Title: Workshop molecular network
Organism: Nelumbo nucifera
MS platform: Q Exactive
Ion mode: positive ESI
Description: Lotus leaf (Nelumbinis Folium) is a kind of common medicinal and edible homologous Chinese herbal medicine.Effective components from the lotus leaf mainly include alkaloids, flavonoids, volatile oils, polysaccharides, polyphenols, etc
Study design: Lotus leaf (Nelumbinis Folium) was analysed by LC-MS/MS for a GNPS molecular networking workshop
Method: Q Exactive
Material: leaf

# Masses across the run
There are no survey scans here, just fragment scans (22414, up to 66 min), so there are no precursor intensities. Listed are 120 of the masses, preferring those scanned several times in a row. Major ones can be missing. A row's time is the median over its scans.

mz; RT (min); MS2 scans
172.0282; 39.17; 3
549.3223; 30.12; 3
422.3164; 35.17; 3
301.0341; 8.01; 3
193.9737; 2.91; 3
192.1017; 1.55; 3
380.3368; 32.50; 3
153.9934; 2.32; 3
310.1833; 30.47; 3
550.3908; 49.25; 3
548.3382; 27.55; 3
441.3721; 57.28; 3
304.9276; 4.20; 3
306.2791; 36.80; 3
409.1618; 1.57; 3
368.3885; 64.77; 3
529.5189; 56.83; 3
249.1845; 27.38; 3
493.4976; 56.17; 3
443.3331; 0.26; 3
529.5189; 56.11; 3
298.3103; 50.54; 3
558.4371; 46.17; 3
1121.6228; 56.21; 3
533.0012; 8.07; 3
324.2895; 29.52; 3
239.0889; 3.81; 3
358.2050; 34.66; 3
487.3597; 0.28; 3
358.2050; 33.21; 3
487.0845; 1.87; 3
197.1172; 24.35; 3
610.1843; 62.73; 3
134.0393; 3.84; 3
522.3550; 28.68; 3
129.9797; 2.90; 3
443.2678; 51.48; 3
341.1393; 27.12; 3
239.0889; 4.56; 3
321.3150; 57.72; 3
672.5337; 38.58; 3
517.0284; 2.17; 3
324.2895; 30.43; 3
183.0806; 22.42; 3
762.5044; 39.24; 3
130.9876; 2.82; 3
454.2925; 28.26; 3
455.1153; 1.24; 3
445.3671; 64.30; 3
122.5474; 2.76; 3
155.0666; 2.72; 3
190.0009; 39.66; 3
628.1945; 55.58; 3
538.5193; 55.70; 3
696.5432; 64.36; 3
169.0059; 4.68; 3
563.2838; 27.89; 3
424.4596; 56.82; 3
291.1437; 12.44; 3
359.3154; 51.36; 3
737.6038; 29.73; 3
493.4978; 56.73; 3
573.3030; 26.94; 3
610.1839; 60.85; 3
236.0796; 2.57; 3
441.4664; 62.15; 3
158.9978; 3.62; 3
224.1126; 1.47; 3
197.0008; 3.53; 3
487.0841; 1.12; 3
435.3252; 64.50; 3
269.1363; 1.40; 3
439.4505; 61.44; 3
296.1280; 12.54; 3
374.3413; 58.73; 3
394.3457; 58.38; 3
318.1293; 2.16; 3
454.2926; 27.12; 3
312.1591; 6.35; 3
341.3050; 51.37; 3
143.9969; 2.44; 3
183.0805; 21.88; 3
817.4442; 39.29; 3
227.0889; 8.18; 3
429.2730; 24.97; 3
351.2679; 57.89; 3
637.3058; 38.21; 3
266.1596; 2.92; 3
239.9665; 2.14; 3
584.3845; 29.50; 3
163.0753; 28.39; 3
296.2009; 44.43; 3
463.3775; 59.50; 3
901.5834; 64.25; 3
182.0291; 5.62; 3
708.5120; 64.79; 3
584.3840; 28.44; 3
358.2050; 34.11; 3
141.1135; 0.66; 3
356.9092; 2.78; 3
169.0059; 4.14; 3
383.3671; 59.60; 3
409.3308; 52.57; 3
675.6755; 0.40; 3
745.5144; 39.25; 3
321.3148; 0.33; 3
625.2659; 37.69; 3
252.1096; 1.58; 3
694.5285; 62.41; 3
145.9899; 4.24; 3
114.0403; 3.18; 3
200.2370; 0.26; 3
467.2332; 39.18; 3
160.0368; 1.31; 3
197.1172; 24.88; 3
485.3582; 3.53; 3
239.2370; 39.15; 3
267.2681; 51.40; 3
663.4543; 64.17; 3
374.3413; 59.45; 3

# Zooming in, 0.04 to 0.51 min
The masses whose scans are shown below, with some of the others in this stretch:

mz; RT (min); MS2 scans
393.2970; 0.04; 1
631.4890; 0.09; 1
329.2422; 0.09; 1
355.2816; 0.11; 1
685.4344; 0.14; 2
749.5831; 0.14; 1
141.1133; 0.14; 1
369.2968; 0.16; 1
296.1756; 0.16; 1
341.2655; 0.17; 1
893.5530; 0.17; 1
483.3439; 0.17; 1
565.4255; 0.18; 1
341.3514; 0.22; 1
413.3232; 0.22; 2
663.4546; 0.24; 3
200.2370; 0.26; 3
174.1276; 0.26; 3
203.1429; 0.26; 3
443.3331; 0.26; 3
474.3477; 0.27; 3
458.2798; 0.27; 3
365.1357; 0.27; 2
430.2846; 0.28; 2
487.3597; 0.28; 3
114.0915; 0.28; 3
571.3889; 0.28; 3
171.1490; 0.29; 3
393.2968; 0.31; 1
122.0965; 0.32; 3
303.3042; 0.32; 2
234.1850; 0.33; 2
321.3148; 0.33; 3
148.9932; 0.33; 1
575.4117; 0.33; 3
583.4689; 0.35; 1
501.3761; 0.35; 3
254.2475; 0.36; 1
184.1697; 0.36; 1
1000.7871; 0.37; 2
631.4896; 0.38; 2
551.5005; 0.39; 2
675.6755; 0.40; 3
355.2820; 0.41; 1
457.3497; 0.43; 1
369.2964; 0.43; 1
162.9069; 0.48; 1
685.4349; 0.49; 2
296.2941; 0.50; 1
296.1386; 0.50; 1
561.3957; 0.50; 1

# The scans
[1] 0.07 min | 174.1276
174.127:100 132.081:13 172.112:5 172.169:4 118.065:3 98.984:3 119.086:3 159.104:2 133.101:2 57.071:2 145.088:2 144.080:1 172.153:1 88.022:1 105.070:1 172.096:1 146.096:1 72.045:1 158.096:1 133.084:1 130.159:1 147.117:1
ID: Ion C12H16N+, likely [M+H]+ of C12H15N; structure open.
Ranked candidates for C12H15N [M+H]+: 2,2,4-Trimethyl-1,2-dihydroquinoline, CC1=CC(C)(C)Nc2ccccc21 (0.10); something else (0.90)
Peak formulas, by exact mass: 57.071 C4H9+ loss of C8H7N; 105.070 C8H9+ loss of C4H7N; 118.065 C8H8N+ loss of C4H8; 119.086 C9H11+ loss of C3H5N; 132.081 C9H10N+ loss of C3H6; 133.101 C10H13+ loss of C2H3N; 144.080 C10H10N+ loss of C2H6; 145.088 C10H11N+•; 146.096 C10H12N+ loss of C2H4; 147.117 C11H15+ loss of HCN; 158.096 C11H12N+ loss of CH4; 159.104 C11H13N+•; 174.127 C12H16N+ precursor

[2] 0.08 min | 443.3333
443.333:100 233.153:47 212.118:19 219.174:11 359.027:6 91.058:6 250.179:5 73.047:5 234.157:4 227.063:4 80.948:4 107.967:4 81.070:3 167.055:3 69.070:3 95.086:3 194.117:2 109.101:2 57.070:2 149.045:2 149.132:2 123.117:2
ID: Small ions: 95.086 C7H11+, 81.070 C6H9+, 69.070 C5H9+.

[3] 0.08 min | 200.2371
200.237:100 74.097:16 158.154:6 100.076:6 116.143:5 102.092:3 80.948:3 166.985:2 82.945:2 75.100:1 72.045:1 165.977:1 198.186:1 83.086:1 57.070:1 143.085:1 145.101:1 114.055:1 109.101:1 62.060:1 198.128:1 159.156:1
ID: Composition C13H30N+; not identified further. Class: Organonitrogen compounds.
Peak formulas, by exact mass: 57.070 C4H9+ loss of C9H21N; 74.097 C4H12N+ loss of C9H18; 83.086 C6H11+; 116.143 C7H18N+ loss of C6H12; 200.237 C13H30N+ precursor

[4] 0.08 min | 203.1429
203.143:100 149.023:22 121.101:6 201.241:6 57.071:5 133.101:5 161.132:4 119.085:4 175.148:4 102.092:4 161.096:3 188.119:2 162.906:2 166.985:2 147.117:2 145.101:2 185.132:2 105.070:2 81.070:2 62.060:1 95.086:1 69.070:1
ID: Tentative composition C14H19O+.

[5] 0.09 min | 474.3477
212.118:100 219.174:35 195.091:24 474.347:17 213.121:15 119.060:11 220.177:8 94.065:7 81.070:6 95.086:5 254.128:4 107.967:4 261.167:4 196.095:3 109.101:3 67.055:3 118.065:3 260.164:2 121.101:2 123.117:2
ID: Small ions: 119.060 C7H7N2+, 95.086 C7H11+, 94.065 C6H8N+, 81.070 C6H9+.

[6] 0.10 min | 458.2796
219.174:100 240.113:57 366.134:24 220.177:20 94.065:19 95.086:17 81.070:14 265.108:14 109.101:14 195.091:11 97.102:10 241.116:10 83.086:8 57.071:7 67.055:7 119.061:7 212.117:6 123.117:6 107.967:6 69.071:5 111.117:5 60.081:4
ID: Small ions: 123.117 C9H15+, 119.061 C7H7N2+, 109.101 C8H13+, 97.102 C7H13+, 95.086 C7H11+, 94.065 C6H8N+, 83.086 C6H11+, 81.070 C6H9+.

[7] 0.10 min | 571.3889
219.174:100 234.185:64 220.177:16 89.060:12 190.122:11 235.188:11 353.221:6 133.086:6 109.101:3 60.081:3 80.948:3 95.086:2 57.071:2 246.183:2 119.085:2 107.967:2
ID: Small ions: 133.086 C6H13O3+, 89.060 C4H9O2+.

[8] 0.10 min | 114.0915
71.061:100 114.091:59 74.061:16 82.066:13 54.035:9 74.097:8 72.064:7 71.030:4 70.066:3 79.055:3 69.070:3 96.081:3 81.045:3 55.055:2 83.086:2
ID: Ion C6H12NO+, likely [M+H]+ of C6H11NO; structure open. Some main peaks are unassigned, so the spectrum may be mixed.

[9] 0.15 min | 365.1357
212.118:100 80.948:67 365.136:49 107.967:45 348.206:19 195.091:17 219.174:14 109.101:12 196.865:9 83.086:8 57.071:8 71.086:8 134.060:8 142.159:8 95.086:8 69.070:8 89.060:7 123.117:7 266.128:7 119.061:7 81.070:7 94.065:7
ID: Small ions: 142.159 C9H20N+, 134.060 C8H8NO+, 123.117 C9H15+, 119.061 C7H7N2+, 109.101 C8H13+, 95.086 C7H11+, 94.065 C6H8N+, 89.060 C4H9O2+, 83.086 C6H11+, 81.070 C6H9+, 71.086 C5H11+, 69.070 C5H9+.

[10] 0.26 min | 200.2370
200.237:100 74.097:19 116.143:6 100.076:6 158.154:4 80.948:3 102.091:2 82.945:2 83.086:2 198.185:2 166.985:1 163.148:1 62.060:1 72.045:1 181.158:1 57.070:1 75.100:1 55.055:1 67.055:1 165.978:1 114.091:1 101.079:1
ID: Composition C13H30N+; not identified further. Class: Organonitrogen compounds.
Peak formulas, by exact mass: 55.055 C4H7+; 57.070 C4H9+ loss of C9H21N; 74.097 C4H12N+ loss of C9H18; 83.086 C6H11+; 116.143 C7H18N+ loss of C6H12; 200.237 C13H30N+ precursor

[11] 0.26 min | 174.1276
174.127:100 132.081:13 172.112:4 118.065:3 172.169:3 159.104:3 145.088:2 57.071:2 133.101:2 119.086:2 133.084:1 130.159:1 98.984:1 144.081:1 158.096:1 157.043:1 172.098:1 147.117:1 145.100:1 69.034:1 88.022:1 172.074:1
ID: Ion C12H16N+, likely [M+H]+ of C12H15N; structure open.
Ranked candidates for C12H15N [M+H]+: 2,2,4-Trimethyl-1,2-dihydroquinoline, CC1=CC(C)(C)Nc2ccccc21 (0.34); 2,3,3a,4,5,6-hexahydro-1H-benzo[de]quinoline, c1cc2c3c(c1)NCCC3CCC2 (0.04); something else (0.62)
Peak formulas, by exact mass: 57.071 C4H9+ loss of C8H7N; 118.065 C8H8N+ loss of C4H8; 119.086 C9H11+ loss of C3H5N; 132.081 C9H10N+ loss of C3H6; 133.101 C10H13+ loss of C2H3N; 144.081 C10H10N+ loss of C2H6; 145.088 C10H11N+•; 147.117 C11H15+ loss of HCN; 158.096 C11H12N+ loss of CH4; 159.104 C11H13N+•; 174.127 C12H16N+ precursor

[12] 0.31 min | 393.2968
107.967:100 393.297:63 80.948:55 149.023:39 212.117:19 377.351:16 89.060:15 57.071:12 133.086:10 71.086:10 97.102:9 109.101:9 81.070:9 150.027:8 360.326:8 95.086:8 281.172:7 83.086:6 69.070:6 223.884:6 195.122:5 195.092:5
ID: Tentative composition C22H42NaO4+. The call may need more than this one scan.

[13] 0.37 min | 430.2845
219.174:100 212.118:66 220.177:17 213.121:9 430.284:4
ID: Tentative composition C28H36N3O+.
Ranked candidates for C28H35N3O [M+H]+: CC(C)(C)c1cc(CNC(=Nc2ccccc2)Nc2ccccc2)cc(C(C)(C)C)c1O (in silico) (0.13); something else (0.87)
Peak formulas, by exact mass: 212.118 C13H14N3+; 219.174 C15H23O+; 430.284 C28H36N3O+ precursor

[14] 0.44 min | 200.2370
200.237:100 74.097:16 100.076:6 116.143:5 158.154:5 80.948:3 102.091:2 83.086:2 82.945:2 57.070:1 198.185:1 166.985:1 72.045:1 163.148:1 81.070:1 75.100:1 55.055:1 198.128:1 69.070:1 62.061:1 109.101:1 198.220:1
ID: Composition C13H30N+; not identified further. Class: Organonitrogen compounds.
Peak formulas, by exact mass: 55.055 C4H7+; 57.070 C4H9+ loss of C9H21N; 69.070 C5H9+; 74.097 C4H12N+ loss of C9H18; 83.086 C6H11+; 116.143 C7H18N+ loss of C6H12; 200.237 C13H30N+ precursor

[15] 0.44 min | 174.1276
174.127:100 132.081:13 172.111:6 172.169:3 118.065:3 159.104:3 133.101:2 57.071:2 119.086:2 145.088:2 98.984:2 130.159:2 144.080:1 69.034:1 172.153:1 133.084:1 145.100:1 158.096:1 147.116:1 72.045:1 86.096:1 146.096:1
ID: Ion C12H16N+, likely [M+H]+ of C12H15N; structure open.
Ranked candidates for C12H15N [M+H]+: 2,2,4-Trimethyl-1,2-dihydroquinoline, CC1=CC(C)(C)Nc2ccccc21 (0.10); something else (0.90)
Peak formulas, by exact mass: 57.071 C4H9+ loss of C8H7N; 86.096 C5H12N+ loss of C7H4; 118.065 C8H8N+ loss of C4H8; 119.086 C9H11+ loss of C3H5N; 132.081 C9H10N+ loss of C3H6; 133.101 C10H13+ loss of C2H3N; 144.080 C10H10N+ loss of C2H6; 145.088 C10H11N+•; 146.096 C10H12N+ loss of C2H4; 147.116 C11H15+ loss of HCN; 158.096 C11H12N+ loss of CH4; 159.104 C11H13N+•; 174.127 C12H16N+ precursor

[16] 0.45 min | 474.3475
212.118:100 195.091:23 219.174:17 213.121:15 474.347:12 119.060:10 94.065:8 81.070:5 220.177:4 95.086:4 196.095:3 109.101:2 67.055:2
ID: Small ions: 119.060 C7H7N2+, 94.065 C6H8N+.

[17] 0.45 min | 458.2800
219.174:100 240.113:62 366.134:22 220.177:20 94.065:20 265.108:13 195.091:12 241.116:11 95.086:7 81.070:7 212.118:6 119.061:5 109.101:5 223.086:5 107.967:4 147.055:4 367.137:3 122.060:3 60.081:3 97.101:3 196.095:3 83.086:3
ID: Small ions: 119.061 C7H7N2+, 109.101 C8H13+, 95.086 C7H11+, 94.065 C6H8N+, 81.070 C6H9+.

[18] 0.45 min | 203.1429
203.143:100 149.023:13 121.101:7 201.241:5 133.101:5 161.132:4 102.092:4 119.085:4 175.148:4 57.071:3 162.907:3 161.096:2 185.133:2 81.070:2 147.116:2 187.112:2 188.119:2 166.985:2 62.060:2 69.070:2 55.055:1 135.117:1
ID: Tentative composition C14H19O+.
Peak formulas, by exact mass: 55.055 C4H7+ loss of C10H12O; 57.071 C4H9+ loss of C10H10O; 69.070 C5H9+ loss of C9H10O; 81.070 C6H9+ loss of C8H10O; 119.085 C9H11+ loss of C5H8O; 121.101 C9H13+ loss of C5H6O; 133.101 C10H13+ loss of C4H6O; 135.117 C10H15+ loss of C4H4O; 147.116 C11H15+ loss of C3H4O; 161.096 C11H13O+ loss of C3H6; 161.132 C12H17+ loss of C2H2O; 175.148 C13H19+ loss of CO; 185.133 C14H17+ loss of H2O; 187.112 C13H15O+ loss of CH4; 188.119 C13H16O+•; 203.143 C14H19O+ precursor

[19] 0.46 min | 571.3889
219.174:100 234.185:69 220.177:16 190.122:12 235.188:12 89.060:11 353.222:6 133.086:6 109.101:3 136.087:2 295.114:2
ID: Small ions: 133.086 C6H13O3+, 89.060 C4H9O2+.

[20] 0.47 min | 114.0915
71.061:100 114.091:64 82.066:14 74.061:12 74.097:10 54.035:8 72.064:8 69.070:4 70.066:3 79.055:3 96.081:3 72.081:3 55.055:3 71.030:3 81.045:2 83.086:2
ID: Ion C6H12NO+, likely [M+H]+ of C6H11NO; structure open. Some main peaks are unassigned, so the spectrum may be mixed.

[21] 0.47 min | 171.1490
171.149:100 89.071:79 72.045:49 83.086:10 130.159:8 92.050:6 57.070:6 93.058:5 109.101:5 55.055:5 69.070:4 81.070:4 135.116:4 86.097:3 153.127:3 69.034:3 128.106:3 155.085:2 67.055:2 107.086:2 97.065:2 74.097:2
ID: [M+H]+ of C9H18N2O; best candidate, uncertain: 3-Cyclohexyl-1,1-dimethylurea, CN(C)C(=O)NC1CCCCC1.
Ranked candidates for C9H18N2O [M+H]+: 3-Cyclohexyl-1,1-dimethylurea, CN(C)C(=O)NC1CCCCC1 (0.63); something else (0.37)
Peak formulas, by exact mass: 55.055 C4H7+ loss of C5H12N2O; 57.070 C4H9+ loss of C5H10N2O; 69.070 C5H9+ loss of C4H10N2O; 72.045 C3H6NO+ loss of C6H13N; 81.070 C6H9+ loss of C3H10N2O; 83.086 C6H11+ loss of C3H8N2O; 89.071 C3H9N2O+ loss of C6H10; 92.050 C6H6N+; 109.101 C8H13+ loss of CH6N2O; 171.149 C9H19N2O+ precursor

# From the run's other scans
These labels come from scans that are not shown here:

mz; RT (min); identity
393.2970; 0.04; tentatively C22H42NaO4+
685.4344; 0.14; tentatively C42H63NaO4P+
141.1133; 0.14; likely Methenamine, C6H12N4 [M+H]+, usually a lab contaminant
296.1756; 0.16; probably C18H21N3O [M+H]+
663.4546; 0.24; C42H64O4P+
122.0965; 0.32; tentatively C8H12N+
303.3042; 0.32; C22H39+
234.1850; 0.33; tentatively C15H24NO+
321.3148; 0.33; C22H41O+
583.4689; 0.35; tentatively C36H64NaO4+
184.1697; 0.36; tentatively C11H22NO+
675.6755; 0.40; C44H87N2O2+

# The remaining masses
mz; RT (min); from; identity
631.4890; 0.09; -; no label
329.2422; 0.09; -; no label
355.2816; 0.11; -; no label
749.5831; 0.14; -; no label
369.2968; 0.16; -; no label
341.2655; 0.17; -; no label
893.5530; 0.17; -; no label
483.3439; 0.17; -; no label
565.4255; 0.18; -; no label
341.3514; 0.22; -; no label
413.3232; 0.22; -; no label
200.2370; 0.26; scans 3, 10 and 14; C13H30N+
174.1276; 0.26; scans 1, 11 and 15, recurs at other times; probably C12H15N [M+H]+ (perhaps background, or a peak's tail)
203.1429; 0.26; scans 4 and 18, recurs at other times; tentatively C14H19O+ (perhaps background, or a peak's tail)
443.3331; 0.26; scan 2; no label
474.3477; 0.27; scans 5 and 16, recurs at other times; no label (perhaps background, or a peak's tail)
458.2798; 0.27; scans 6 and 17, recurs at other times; no label (perhaps background, or a peak's tail)
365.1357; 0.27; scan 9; no label
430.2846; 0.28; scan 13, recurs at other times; tentatively C28H36N3O+ (perhaps background, or a peak's tail)
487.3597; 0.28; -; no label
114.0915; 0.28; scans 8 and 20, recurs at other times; probably C6H11NO [M+H]+ (the spectrum may be mixed) (perhaps background, or a peak's tail)
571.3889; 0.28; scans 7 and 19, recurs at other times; no label (perhaps background, or a peak's tail)
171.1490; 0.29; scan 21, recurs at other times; tentatively 3-Cyclohexyl-1,1-dimethylurea, C9H18N2O [M+H]+ (perhaps background, or a peak's tail)
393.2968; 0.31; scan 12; tentatively C22H42NaO4+
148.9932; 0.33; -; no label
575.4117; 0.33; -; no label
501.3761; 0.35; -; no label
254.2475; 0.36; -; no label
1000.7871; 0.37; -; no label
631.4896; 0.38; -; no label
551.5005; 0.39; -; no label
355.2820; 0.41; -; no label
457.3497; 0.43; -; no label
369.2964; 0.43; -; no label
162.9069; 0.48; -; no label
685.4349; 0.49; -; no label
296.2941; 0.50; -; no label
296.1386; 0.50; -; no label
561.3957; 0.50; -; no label